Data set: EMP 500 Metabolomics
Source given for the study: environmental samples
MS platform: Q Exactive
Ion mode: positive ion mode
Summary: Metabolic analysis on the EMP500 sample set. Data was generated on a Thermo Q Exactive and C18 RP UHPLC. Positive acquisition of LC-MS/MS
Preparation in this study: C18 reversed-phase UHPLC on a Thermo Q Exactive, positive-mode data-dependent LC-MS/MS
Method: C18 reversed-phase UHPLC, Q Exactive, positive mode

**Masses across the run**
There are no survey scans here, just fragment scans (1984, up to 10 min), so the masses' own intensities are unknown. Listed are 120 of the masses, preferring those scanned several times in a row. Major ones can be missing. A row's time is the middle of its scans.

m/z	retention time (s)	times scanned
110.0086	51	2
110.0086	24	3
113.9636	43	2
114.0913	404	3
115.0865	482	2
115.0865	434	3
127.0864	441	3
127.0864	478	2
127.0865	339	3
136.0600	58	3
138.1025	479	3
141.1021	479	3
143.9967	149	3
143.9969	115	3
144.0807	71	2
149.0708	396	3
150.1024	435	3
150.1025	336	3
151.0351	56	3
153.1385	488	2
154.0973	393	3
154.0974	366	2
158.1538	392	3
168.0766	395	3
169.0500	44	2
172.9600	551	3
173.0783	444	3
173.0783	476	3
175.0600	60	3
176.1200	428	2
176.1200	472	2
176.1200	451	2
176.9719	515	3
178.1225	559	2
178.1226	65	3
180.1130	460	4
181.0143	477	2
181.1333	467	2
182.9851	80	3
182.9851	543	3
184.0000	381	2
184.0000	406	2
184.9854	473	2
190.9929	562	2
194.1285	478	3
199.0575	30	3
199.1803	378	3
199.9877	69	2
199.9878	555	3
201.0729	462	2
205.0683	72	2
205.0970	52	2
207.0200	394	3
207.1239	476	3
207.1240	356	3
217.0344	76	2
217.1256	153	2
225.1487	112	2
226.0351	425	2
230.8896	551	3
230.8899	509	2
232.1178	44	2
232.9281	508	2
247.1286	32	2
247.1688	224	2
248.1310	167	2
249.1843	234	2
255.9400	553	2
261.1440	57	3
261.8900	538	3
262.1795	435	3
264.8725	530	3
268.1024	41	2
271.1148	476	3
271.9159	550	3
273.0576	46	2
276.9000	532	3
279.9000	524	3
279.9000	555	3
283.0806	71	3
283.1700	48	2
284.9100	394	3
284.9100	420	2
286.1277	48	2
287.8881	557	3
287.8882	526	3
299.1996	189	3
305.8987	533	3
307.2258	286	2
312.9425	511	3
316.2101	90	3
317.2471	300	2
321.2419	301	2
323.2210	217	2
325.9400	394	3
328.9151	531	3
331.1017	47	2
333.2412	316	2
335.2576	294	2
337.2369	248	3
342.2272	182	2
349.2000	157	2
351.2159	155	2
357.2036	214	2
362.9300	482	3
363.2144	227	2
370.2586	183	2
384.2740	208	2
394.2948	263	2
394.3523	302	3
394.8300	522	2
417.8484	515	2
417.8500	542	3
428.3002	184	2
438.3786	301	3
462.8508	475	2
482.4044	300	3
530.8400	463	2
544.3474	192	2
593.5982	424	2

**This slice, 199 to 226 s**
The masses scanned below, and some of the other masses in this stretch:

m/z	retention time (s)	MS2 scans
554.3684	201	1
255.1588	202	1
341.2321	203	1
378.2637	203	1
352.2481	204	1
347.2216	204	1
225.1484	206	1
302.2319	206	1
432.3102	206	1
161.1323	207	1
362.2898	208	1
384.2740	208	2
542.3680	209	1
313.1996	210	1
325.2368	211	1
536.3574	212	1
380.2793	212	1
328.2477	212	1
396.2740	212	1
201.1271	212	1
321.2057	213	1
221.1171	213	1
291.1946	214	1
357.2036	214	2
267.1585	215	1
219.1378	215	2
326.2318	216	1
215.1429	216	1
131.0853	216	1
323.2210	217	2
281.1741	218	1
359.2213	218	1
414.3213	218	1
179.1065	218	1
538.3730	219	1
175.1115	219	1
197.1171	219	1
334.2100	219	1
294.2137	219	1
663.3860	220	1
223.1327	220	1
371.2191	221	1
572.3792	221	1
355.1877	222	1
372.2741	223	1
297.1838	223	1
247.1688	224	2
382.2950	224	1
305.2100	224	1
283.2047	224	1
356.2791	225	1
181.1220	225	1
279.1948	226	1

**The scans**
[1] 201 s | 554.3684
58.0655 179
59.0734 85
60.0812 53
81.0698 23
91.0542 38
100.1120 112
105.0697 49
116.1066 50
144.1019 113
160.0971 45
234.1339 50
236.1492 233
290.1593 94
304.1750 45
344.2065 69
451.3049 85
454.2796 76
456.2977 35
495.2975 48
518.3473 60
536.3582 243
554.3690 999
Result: Likely formula C30H51NO8 ([M+H]+, ion C30H52NO8+).
Peak formulas, by exact mass:
  58.0655 = C3H8N+
  60.0812 = C3H10N+
  81.0698 = C6H9+
  91.0542 = C7H7+
  100.1120 = C6H14N+
  105.0697 = C8H9+
  116.1066 = C6H14NO+
  144.1019 = C7H14NO2+
  160.0971 = C7H14NO3+
  234.1339 = C10H20NO5+
  236.1492 = C10H22NO5+
  290.1593 = C13H24NO6+
  304.1750 = C14H26NO6+
  344.2065 = C17H30NO6+
  451.3049 = C26H43O6+
  454.2796 = C24H40NO7+
  456.2977 = C24H42NO7+ loss of C6H10O
  495.2975 = C27H43O8+ loss of C3H9N
  518.3473 = C30H48NO6+ loss of 2 H2O
  536.3582 = C30H50NO7+ loss of H2O
  554.3690 = C30H52NO8+ (precursor)

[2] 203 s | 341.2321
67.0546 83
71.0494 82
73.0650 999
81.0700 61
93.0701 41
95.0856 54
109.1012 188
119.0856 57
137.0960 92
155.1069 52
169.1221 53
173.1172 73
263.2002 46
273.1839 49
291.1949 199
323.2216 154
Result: Composition C19H33O5+; not identified further. Another ion of the same compound would help confirm this.
Peak formulas, by exact mass:
  67.0546 = C5H7+
  71.0494 = C4H7O+
  73.0650 = C4H9O+
  81.0700 = C6H9+
  93.0701 = C7H9+
  95.0856 = C7H11+
  109.1012 = C8H13+
  119.0856 = C9H11+
  137.0960 = C9H13O+
  155.1069 = C9H15O2+
  169.1221 = C10H17O2+
  173.1172 = C9H17O3+
  263.2002 = C17H27O2+ loss of C2H6O3
  273.1839 = C18H25O2+
  291.1949 = C18H27O3+
  323.2216 = C19H31O4+ loss of H2O

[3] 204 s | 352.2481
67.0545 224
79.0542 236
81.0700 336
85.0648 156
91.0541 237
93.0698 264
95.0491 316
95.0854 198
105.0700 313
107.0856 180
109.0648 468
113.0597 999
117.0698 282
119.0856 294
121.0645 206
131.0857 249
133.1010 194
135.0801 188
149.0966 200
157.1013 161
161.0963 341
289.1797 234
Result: Level 3: related to the [M+NH4]+ ion of 7-ethenyl-1,4a,7-trimethyl-3,4,4b,5,6,9,10,10a-octahydro-2H-phenanthrene-1-carboxylic acid, C=CC1(C)C=C2CCC3C(C)(C(=O)O)CCCC3(C)C2CC1, with +O2 (+31.9898 Da). That gives C20H30O4 ([M+NH4]+). The link is tentative.
Peak formulas, by exact mass:
  67.0545 = C5H7+
  79.0542 = C6H7+
  81.0700 = C6H9+
  85.0648 = C5H9O+
  91.0541 = C7H7+
  93.0698 = C7H9+
  95.0491 = C6H7O+
  95.0854 = C7H11+
  105.0700 = C8H9+
  107.0856 = C8H11+
  109.0648 = C7H9O+
  113.0597 = C6H9O2+
  117.0698 = C9H9+
  119.0856 = C9H11+
  121.0645 = C8H9O+
  131.0857 = C10H11+
  133.1010 = C10H13+
  135.0801 = C9H11O+
  157.1013 = C12H13+

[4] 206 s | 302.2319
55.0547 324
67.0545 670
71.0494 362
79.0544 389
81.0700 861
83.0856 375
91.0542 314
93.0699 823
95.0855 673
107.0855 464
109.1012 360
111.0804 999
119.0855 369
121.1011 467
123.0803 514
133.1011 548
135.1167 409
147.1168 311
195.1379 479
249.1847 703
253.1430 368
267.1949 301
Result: Likely formula C16H28O4 ([M+NH4]+, ion C16H32NO4+).
Peak formulas, by exact mass:
  55.0547 = C4H7+
  67.0545 = C5H7+
  71.0494 = C4H7O+
  79.0544 = C6H7+
  81.0700 = C6H9+
  83.0856 = C6H11+
  91.0542 = C7H7+
  93.0699 = C7H9+
  95.0855 = C7H11+
  107.0855 = C8H11+
  109.1012 = C8H13+
  111.0804 = C7H11O+
  119.0855 = C9H11+
  121.1011 = C9H13+
  123.0803 = C8H11O+
  133.1011 = C10H13+
  135.1167 = C10H15+
  147.1168 = C11H15+
  249.1847 = C16H25O2+ loss of 2 H2O + NH3
  267.1949 = C16H27O3+ loss of H2O + NH3

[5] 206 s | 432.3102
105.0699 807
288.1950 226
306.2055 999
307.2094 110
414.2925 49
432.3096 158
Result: Likely formula C26H41NO4 ([M+H]+, ion C26H42NO4+).
Peak formulas, by exact mass:
  105.0699 = C8H9+
  288.1950 = C18H26NO2+
  306.2055 = C18H28NO3+
  432.3096 = C26H42NO4+ (precursor)

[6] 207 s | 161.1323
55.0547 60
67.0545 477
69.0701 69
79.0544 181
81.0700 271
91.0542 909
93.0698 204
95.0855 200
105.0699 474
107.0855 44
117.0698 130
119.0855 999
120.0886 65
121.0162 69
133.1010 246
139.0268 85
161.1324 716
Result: Composition C12H17+; not identified further.
Peak formulas, by exact mass:
  55.0547 = C4H7+
  67.0545 = C5H7+ loss of C7H10
  69.0701 = C5H9+ loss of C7H8
  79.0544 = C6H7+ loss of C6H10
  81.0700 = C6H9+ loss of C6H8
  91.0542 = C7H7+ loss of C5H10
  93.0698 = C7H9+ loss of C5H8
  95.0855 = C7H11+ loss of C5H6
  105.0699 = C8H9+ loss of C4H8
  107.0855 = C8H11+ loss of C4H6
  117.0698 = C9H9+ loss of C3H8
  119.0855 = C9H11+ loss of C3H6
  133.1010 = C10H13+ loss of C2H4
  161.1324 = C12H17+ (precursor)

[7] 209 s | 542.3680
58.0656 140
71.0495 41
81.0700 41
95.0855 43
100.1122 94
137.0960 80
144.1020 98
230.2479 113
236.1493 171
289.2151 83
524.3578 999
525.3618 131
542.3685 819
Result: Best ion formula, uncertain: C29H52NO8+.
Peak formulas, by exact mass:
  58.0656 = C3H8N+
  71.0495 = C4H7O+
  81.0700 = C6H9+
  95.0855 = C7H11+
  100.1122 = C6H14N+
  137.0960 = C9H13O+
  144.1020 = C7H14NO2+
  230.2479 = C14H32NO+
  236.1493 = C10H22NO5+
  289.2151 = C19H29O2+
  524.3578 = C29H50NO7+ loss of H2O
  542.3685 = C29H52NO8+ (precursor)

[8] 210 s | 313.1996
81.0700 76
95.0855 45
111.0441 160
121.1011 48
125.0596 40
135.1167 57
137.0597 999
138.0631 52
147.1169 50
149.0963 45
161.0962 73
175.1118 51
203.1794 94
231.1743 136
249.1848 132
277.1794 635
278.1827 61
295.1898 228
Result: Composition C17H29O5+; not identified further.
Peak formulas, by exact mass:
  81.0700 = C6H9+
  95.0855 = C7H11+
  111.0441 = C6H7O2+
  121.1011 = C9H13+
  125.0596 = C7H9O2+
  135.1167 = C10H15+
  137.0597 = C8H9O2+
  147.1169 = C11H15+
  149.0963 = C10H13O+
  161.0962 = C11H13O+
  203.1794 = C15H23+
  231.1743 = C16H23O+
  249.1848 = C16H25O2+ loss of CH2O2 + H2O
  277.1794 = C17H25O3+ loss of 2 H2O
  295.1898 = C17H27O4+ loss of H2O

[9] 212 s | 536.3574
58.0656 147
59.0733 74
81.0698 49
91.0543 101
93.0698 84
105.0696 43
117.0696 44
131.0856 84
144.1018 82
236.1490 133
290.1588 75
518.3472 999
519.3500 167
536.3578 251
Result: Likely formula C30H49NO7 ([M+H]+, ion C30H50NO7+).
Peak formulas, by exact mass:
  58.0656 = C3H8N+
  81.0698 = C6H9+
  91.0543 = C7H7+
  93.0698 = C7H9+
  105.0696 = C8H9+
  117.0696 = C9H9+
  131.0856 = C10H11+
  144.1018 = C7H14NO2+
  236.1490 = C10H22NO5+
  290.1588 = C13H24NO6+
  518.3472 = C30H48NO6+ loss of H2O
  536.3578 = C30H50NO7+ (precursor)

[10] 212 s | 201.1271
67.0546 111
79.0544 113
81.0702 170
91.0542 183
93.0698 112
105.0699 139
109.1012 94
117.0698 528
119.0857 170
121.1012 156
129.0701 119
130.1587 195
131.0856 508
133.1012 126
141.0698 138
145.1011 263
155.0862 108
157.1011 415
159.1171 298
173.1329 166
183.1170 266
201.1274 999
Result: Composition C14H17O+; not identified further.
Peak formulas, by exact mass:
  67.0546 = C5H7+
  79.0544 = C6H7+
  81.0702 = C6H9+
  91.0542 = C7H7+
  93.0698 = C7H9+
  105.0699 = C8H9+ loss of C6H8O
  109.1012 = C8H13+ loss of C6H4O
  117.0698 = C9H9+ loss of C5H8O
  119.0857 = C9H11+ loss of C5H6O
  121.1012 = C9H13+ loss of C5H4O
  129.0701 = C10H9+ loss of C4H8O
  131.0856 = C10H11+ loss of C4H6O
  133.1012 = C10H13+ loss of C4H4O
  141.0698 = C11H9+ loss of C3H8O
  145.1011 = C11H13+ loss of C3H4O
  155.0862 = C12H11+ loss of C2H6O
  157.1011 = C12H13+ loss of C2H4O
  159.1171 = C12H15+ loss of C2H2O
  173.1329 = C13H17+ loss of CO
  183.1170 = C14H15+ loss of H2O
  201.1274 = C14H17O+ (precursor)

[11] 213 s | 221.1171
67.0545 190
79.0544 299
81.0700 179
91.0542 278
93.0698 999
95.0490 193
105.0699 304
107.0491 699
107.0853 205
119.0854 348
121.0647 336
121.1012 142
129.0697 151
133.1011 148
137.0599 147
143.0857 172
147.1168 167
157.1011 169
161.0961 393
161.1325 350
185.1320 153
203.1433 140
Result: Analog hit: 12,15-dihydroxy-7-methyl-8-oxabicyclo[11.3.0]hexadeca-2,10-dien-9-one | CC1CCCC=CC2CC(O)CC2C(O)C=CC(=O)O1 | [M+H-H2O]+ | delta -42.0470 | -C3H6. Ion formula C13H17O3+. The link is tentative.
Peak formulas, by exact mass:
  67.0545 = C5H7+
  79.0544 = C6H7+
  81.0700 = C6H9+
  91.0542 = C7H7+
  93.0698 = C7H9+
  95.0490 = C6H7O+
  105.0699 = C8H9+
  107.0491 = C7H7O+
  107.0853 = C8H11+
  119.0854 = C9H11+
  121.0647 = C8H9O+
  121.1012 = C9H13+
  129.0697 = C10H9+ loss of C3H8O3
  133.1011 = C10H13+ loss of C3H4O3
  143.0857 = C11H11+ loss of C2H6O3
  147.1168 = C11H15+ loss of C2H2O3
  157.1011 = C12H13+ loss of CH2O2 + H2O

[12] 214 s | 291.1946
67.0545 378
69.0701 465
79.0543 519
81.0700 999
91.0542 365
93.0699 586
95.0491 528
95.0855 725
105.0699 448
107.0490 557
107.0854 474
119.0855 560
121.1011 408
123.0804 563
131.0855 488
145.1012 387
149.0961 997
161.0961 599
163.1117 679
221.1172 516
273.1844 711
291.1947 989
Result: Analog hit: FA 18:3;O2 | [M+H-H2O]+ | delta -2.0157 | -H2. Ion formula C18H27O3+. The link is tentative.
Peak formulas, by exact mass:
  67.0545 = C5H7+
  69.0701 = C5H9+
  79.0543 = C6H7+
  81.0700 = C6H9+
  91.0542 = C7H7+
  93.0699 = C7H9+
  95.0491 = C6H7O+
  95.0855 = C7H11+
  105.0699 = C8H9+
  107.0490 = C7H7O+
  107.0854 = C8H11+
  119.0855 = C9H11+
  121.1011 = C9H13+
  123.0804 = C8H11O+
  131.0855 = C10H11+
  145.1012 = C11H13+
  149.0961 = C10H13O+
  161.0961 = C11H13O+
  163.1117 = C11H15O+
  221.1172 = C13H17O3+ loss of C5H10
  273.1844 = C18H25O2+ loss of H2O
  291.1947 = C18H27O3+ (precursor)

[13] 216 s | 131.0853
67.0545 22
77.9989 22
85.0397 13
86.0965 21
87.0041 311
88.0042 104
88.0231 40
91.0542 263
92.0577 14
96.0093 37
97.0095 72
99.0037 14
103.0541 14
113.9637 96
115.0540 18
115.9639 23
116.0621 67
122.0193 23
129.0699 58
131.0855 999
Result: Best ion formula, uncertain: C10H11+.

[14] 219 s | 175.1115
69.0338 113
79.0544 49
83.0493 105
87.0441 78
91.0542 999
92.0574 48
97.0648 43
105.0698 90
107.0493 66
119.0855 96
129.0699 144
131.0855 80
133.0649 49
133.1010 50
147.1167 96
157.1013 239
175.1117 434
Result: Composition C12H15O+; not identified further.
Peak formulas, by exact mass:
  69.0338 = C4H5O+
  79.0544 = C6H7+ loss of C6H8O
  83.0493 = C5H7O+ loss of C7H8
  91.0542 = C7H7+ loss of C5H8O
  97.0648 = C6H9O+ loss of C6H6
  105.0698 = C8H9+ loss of C4H6O
  107.0493 = C7H7O+ loss of C5H8
  119.0855 = C9H11+ loss of C3H4O
  129.0699 = C10H9+ loss of C2H6O
  131.0855 = C10H11+ loss of C2H4O
  133.0649 = C9H9O+ loss of C3H6
  133.1010 = C10H13+ loss of C2H2O
  147.1167 = C11H15+ loss of CO
  157.1013 = C12H13+ loss of H2O
  175.1117 = C12H15O+ (precursor)

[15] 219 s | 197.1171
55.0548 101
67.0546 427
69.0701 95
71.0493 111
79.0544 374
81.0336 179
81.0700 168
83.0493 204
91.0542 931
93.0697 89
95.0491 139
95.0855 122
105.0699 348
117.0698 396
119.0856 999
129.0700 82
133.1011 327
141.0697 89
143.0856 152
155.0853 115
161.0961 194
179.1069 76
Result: Composition C11H17O3+; not identified further.
Peak formulas, by exact mass:
  55.0548 = C4H7+
  67.0546 = C5H7+
  69.0701 = C5H9+
  71.0493 = C4H7O+
  79.0544 = C6H7+
  81.0336 = C5H5O+
  81.0700 = C6H9+
  83.0493 = C5H7O+
  91.0542 = C7H7+
  93.0697 = C7H9+
  95.0491 = C6H7O+
  95.0855 = C7H11+
  105.0699 = C8H9+ loss of C3H8O3
  117.0698 = C9H9+
  119.0856 = C9H11+ loss of C2H6O3
  129.0700 = C10H9+
  133.1011 = C10H13+ loss of CH2O2 + H2O
  143.0856 = C11H11+ loss of 3 H2O
  161.0961 = C11H13O+ loss of 2 H2O
  179.1069 = C11H15O2+ loss of H2O

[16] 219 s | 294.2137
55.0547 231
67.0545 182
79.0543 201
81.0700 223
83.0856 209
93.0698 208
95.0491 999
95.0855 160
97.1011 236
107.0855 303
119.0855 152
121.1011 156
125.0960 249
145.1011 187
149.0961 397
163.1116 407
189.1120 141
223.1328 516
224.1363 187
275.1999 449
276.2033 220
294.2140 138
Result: Composition C18H29O3+; not identified further. Class: Fatty Acyls. The selected precursor is its M+1 isotope peak.

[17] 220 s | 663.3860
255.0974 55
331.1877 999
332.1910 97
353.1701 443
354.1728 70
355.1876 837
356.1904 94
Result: Best ion formula, uncertain: C38H56NaO8+. Another ion of the same compound would help confirm this.
Peak formulas, by exact mass:
  331.1877 = C18H28NaO4+
  355.1876 = C20H28NaO4+

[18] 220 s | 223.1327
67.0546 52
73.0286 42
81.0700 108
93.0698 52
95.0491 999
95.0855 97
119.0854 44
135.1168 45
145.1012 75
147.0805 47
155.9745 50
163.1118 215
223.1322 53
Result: Composition C13H19O3+; not identified further.
Peak formulas, by exact mass:
  67.0546 = C5H7+
  73.0286 = C3H5O2+
  81.0700 = C6H9+
  93.0698 = C7H9+
  95.0491 = C6H7O+
  95.0855 = C7H11+
  119.0854 = C9H11+
  135.1168 = C10H15+ loss of C3H4O3
  145.1012 = C11H13+ loss of C2H6O3
  147.0805 = C10H11O+ loss of C3H8O2
  163.1118 = C11H15O+ loss of C2H4O2
  223.1322 = C13H19O3+ (precursor)

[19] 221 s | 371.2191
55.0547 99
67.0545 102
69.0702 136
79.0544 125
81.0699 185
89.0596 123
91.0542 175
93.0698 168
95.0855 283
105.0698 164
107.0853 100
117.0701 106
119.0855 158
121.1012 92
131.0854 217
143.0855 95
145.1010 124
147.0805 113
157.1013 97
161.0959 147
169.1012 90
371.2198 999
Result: Composition C21H32NaO4+; not identified further. Another ion of the same compound would help confirm this.
Peak formulas, by exact mass:
  55.0547 = C4H7+
  67.0545 = C5H7+
  69.0702 = C5H9+
  79.0544 = C6H7+
  81.0699 = C6H9+
  91.0542 = C7H7+
  93.0698 = C7H9+
  95.0855 = C7H11+
  105.0698 = C8H9+
  107.0853 = C8H11+
  117.0701 = C9H9+
  119.0855 = C9H11+
  121.1012 = C9H13+
  131.0854 = C10H11+
  143.0855 = C11H11+
  145.1010 = C11H13+
  147.0805 = C10H11O+
  157.1013 = C12H13+
  161.0959 = C11H13O+
  169.1012 = C13H13+
  371.2198 = C21H32NaO4+ (precursor)

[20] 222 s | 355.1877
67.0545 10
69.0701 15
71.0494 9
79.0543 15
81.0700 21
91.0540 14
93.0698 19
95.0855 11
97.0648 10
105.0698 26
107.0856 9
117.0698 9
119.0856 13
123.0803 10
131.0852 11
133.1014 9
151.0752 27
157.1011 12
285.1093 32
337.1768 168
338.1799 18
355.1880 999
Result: Likely formula C20H28O4 ([M+Na]+, ion C20H28NaO4+).
Peak formulas, by exact mass:
  67.0545 = C5H7+
  69.0701 = C5H9+
  71.0494 = C4H7O+
  79.0543 = C6H7+
  81.0700 = C6H9+
  91.0540 = C7H7+
  93.0698 = C7H9+
  95.0855 = C7H11+
  97.0648 = C6H9O+
  105.0698 = C8H9+
  107.0856 = C8H11+
  117.0698 = C9H9+
  119.0856 = C9H11+
  123.0803 = C8H11O+
  131.0852 = C10H11+
  133.1014 = C10H13+
  151.0752 = C9H11O2+
  157.1011 = C12H13+
  285.1093 = C15H18NaO4+ loss of C5H10
  337.1768 = C20H26NaO3+ loss of H2O
  355.1880 = C20H28NaO4+ (precursor)

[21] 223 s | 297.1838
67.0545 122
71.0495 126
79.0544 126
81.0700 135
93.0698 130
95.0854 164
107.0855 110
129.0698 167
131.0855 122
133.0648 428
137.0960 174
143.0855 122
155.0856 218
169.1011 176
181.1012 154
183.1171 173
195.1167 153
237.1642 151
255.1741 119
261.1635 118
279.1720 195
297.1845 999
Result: Composition C20H25O2+; not identified further.
Peak formulas, by exact mass:
  67.0545 = C5H7+
  71.0495 = C4H7O+
  79.0544 = C6H7+
  81.0700 = C6H9+
  93.0698 = C7H9+
  95.0854 = C7H11+
  107.0855 = C8H11+
  129.0698 = C10H9+
  131.0855 = C10H11+
  133.0648 = C9H9O+
  137.0960 = C9H13O+
  143.0855 = C11H11+
  155.0856 = C12H11+
  169.1011 = C13H13+
  181.1012 = C14H13+
  183.1171 = C14H15+
  195.1167 = C15H15+
  237.1642 = C18H21+ loss of C2H4O2
  255.1741 = C18H23O+ loss of C2H2O
  261.1635 = C20H21+ loss of 2 H2O
  297.1845 = C20H25O2+ (precursor)

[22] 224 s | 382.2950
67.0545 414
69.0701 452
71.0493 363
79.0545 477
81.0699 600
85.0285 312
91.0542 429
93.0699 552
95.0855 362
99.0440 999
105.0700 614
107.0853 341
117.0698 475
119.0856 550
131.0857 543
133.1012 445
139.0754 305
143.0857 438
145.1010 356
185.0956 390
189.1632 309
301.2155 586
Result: Composition C22H40NO4+; not identified further.
Peak formulas, by exact mass:
  67.0545 = C5H7+
  69.0701 = C5H9+
  71.0493 = C4H7O+
  79.0545 = C6H7+
  81.0699 = C6H9+
  85.0285 = C4H5O2+
  91.0542 = C7H7+
  93.0699 = C7H9+
  95.0855 = C7H11+
  99.0440 = C5H7O2+
  105.0700 = C8H9+
  107.0853 = C8H11+
  117.0698 = C9H9+
  119.0856 = C9H11+
  131.0857 = C10H11+
  133.1012 = C10H13+
  139.0754 = C8H11O2+
  143.0857 = C11H11+
  145.1010 = C11H13+
  185.0956 = C13H13O+
  189.1632 = C14H21+
  301.2155 = C20H29O2+

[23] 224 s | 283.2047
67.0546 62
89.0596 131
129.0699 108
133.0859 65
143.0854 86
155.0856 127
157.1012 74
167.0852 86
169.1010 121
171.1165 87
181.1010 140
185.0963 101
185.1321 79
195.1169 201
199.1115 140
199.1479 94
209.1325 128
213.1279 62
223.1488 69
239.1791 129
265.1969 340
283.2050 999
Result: Composition C20H27O+; not identified further.
Peak formulas, by exact mass:
  67.0546 = C5H7+
  129.0699 = C10H9+
  143.0854 = C11H11+
  155.0856 = C12H11+
  157.1012 = C12H13+
  167.0852 = C13H11+
  169.1010 = C13H13+
  171.1165 = C13H15+
  181.1010 = C14H13+
  185.0963 = C13H13O+ loss of C7H14
  185.1321 = C14H17+ loss of C6H10O
  195.1169 = C15H15+ loss of C5H12O
  199.1115 = C14H15O+ loss of C6H12
  199.1479 = C15H19+ loss of C5H8O
  209.1325 = C16H17+ loss of C4H10O
  213.1279 = C15H17O+ loss of C5H10
  223.1488 = C17H19+ loss of C3H8O
  239.1791 = C18H23+ loss of C2H4O
  283.2050 = C20H27O+ (precursor)

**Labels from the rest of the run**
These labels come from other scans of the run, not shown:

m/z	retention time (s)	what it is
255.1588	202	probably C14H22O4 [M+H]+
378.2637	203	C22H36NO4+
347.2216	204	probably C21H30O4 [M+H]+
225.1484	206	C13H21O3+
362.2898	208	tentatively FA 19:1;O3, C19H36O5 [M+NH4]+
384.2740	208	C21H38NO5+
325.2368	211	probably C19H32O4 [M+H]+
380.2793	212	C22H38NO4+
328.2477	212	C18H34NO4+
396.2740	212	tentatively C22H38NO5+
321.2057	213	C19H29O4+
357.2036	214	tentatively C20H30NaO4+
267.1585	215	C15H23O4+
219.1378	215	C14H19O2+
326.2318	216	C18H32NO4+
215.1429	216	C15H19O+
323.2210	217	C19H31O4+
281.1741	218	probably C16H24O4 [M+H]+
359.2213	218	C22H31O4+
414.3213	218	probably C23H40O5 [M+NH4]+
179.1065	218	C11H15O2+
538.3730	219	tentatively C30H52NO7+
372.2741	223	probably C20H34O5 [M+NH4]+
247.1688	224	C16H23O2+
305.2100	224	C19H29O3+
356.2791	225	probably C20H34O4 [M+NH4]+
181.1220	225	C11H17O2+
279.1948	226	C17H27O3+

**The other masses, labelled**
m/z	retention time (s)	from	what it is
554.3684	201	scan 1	probably C30H51NO8 [M+H]+
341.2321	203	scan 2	probably C19H33O5+
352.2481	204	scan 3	probably C20H30O4 [M+NH4]+
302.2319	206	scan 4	probably C16H28O4 [M+NH4]+
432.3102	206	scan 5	probably C26H41NO4 [M+H]+
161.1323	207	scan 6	C12H17+
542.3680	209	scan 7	tentatively C29H52NO8+
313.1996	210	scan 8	C17H29O5+
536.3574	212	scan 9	probably C30H49NO7 [M+H]+
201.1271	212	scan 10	C14H17O+
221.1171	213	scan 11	C13H17O3+
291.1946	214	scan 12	C18H27O3+
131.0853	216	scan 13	tentatively C10H11+
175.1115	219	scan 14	C12H15O+
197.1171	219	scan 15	C11H17O3+
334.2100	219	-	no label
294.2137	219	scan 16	perhaps an isotope peak of C18H29O3+
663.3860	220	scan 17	tentatively C38H56NaO8+
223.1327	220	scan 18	C13H19O3+
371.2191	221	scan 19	probably C21H32NaO4+
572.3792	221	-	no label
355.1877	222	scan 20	probably C20H28O4 [M+Na]+
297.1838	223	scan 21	C20H25O2+
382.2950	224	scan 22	C22H40NO4+
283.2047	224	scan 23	C20H27O+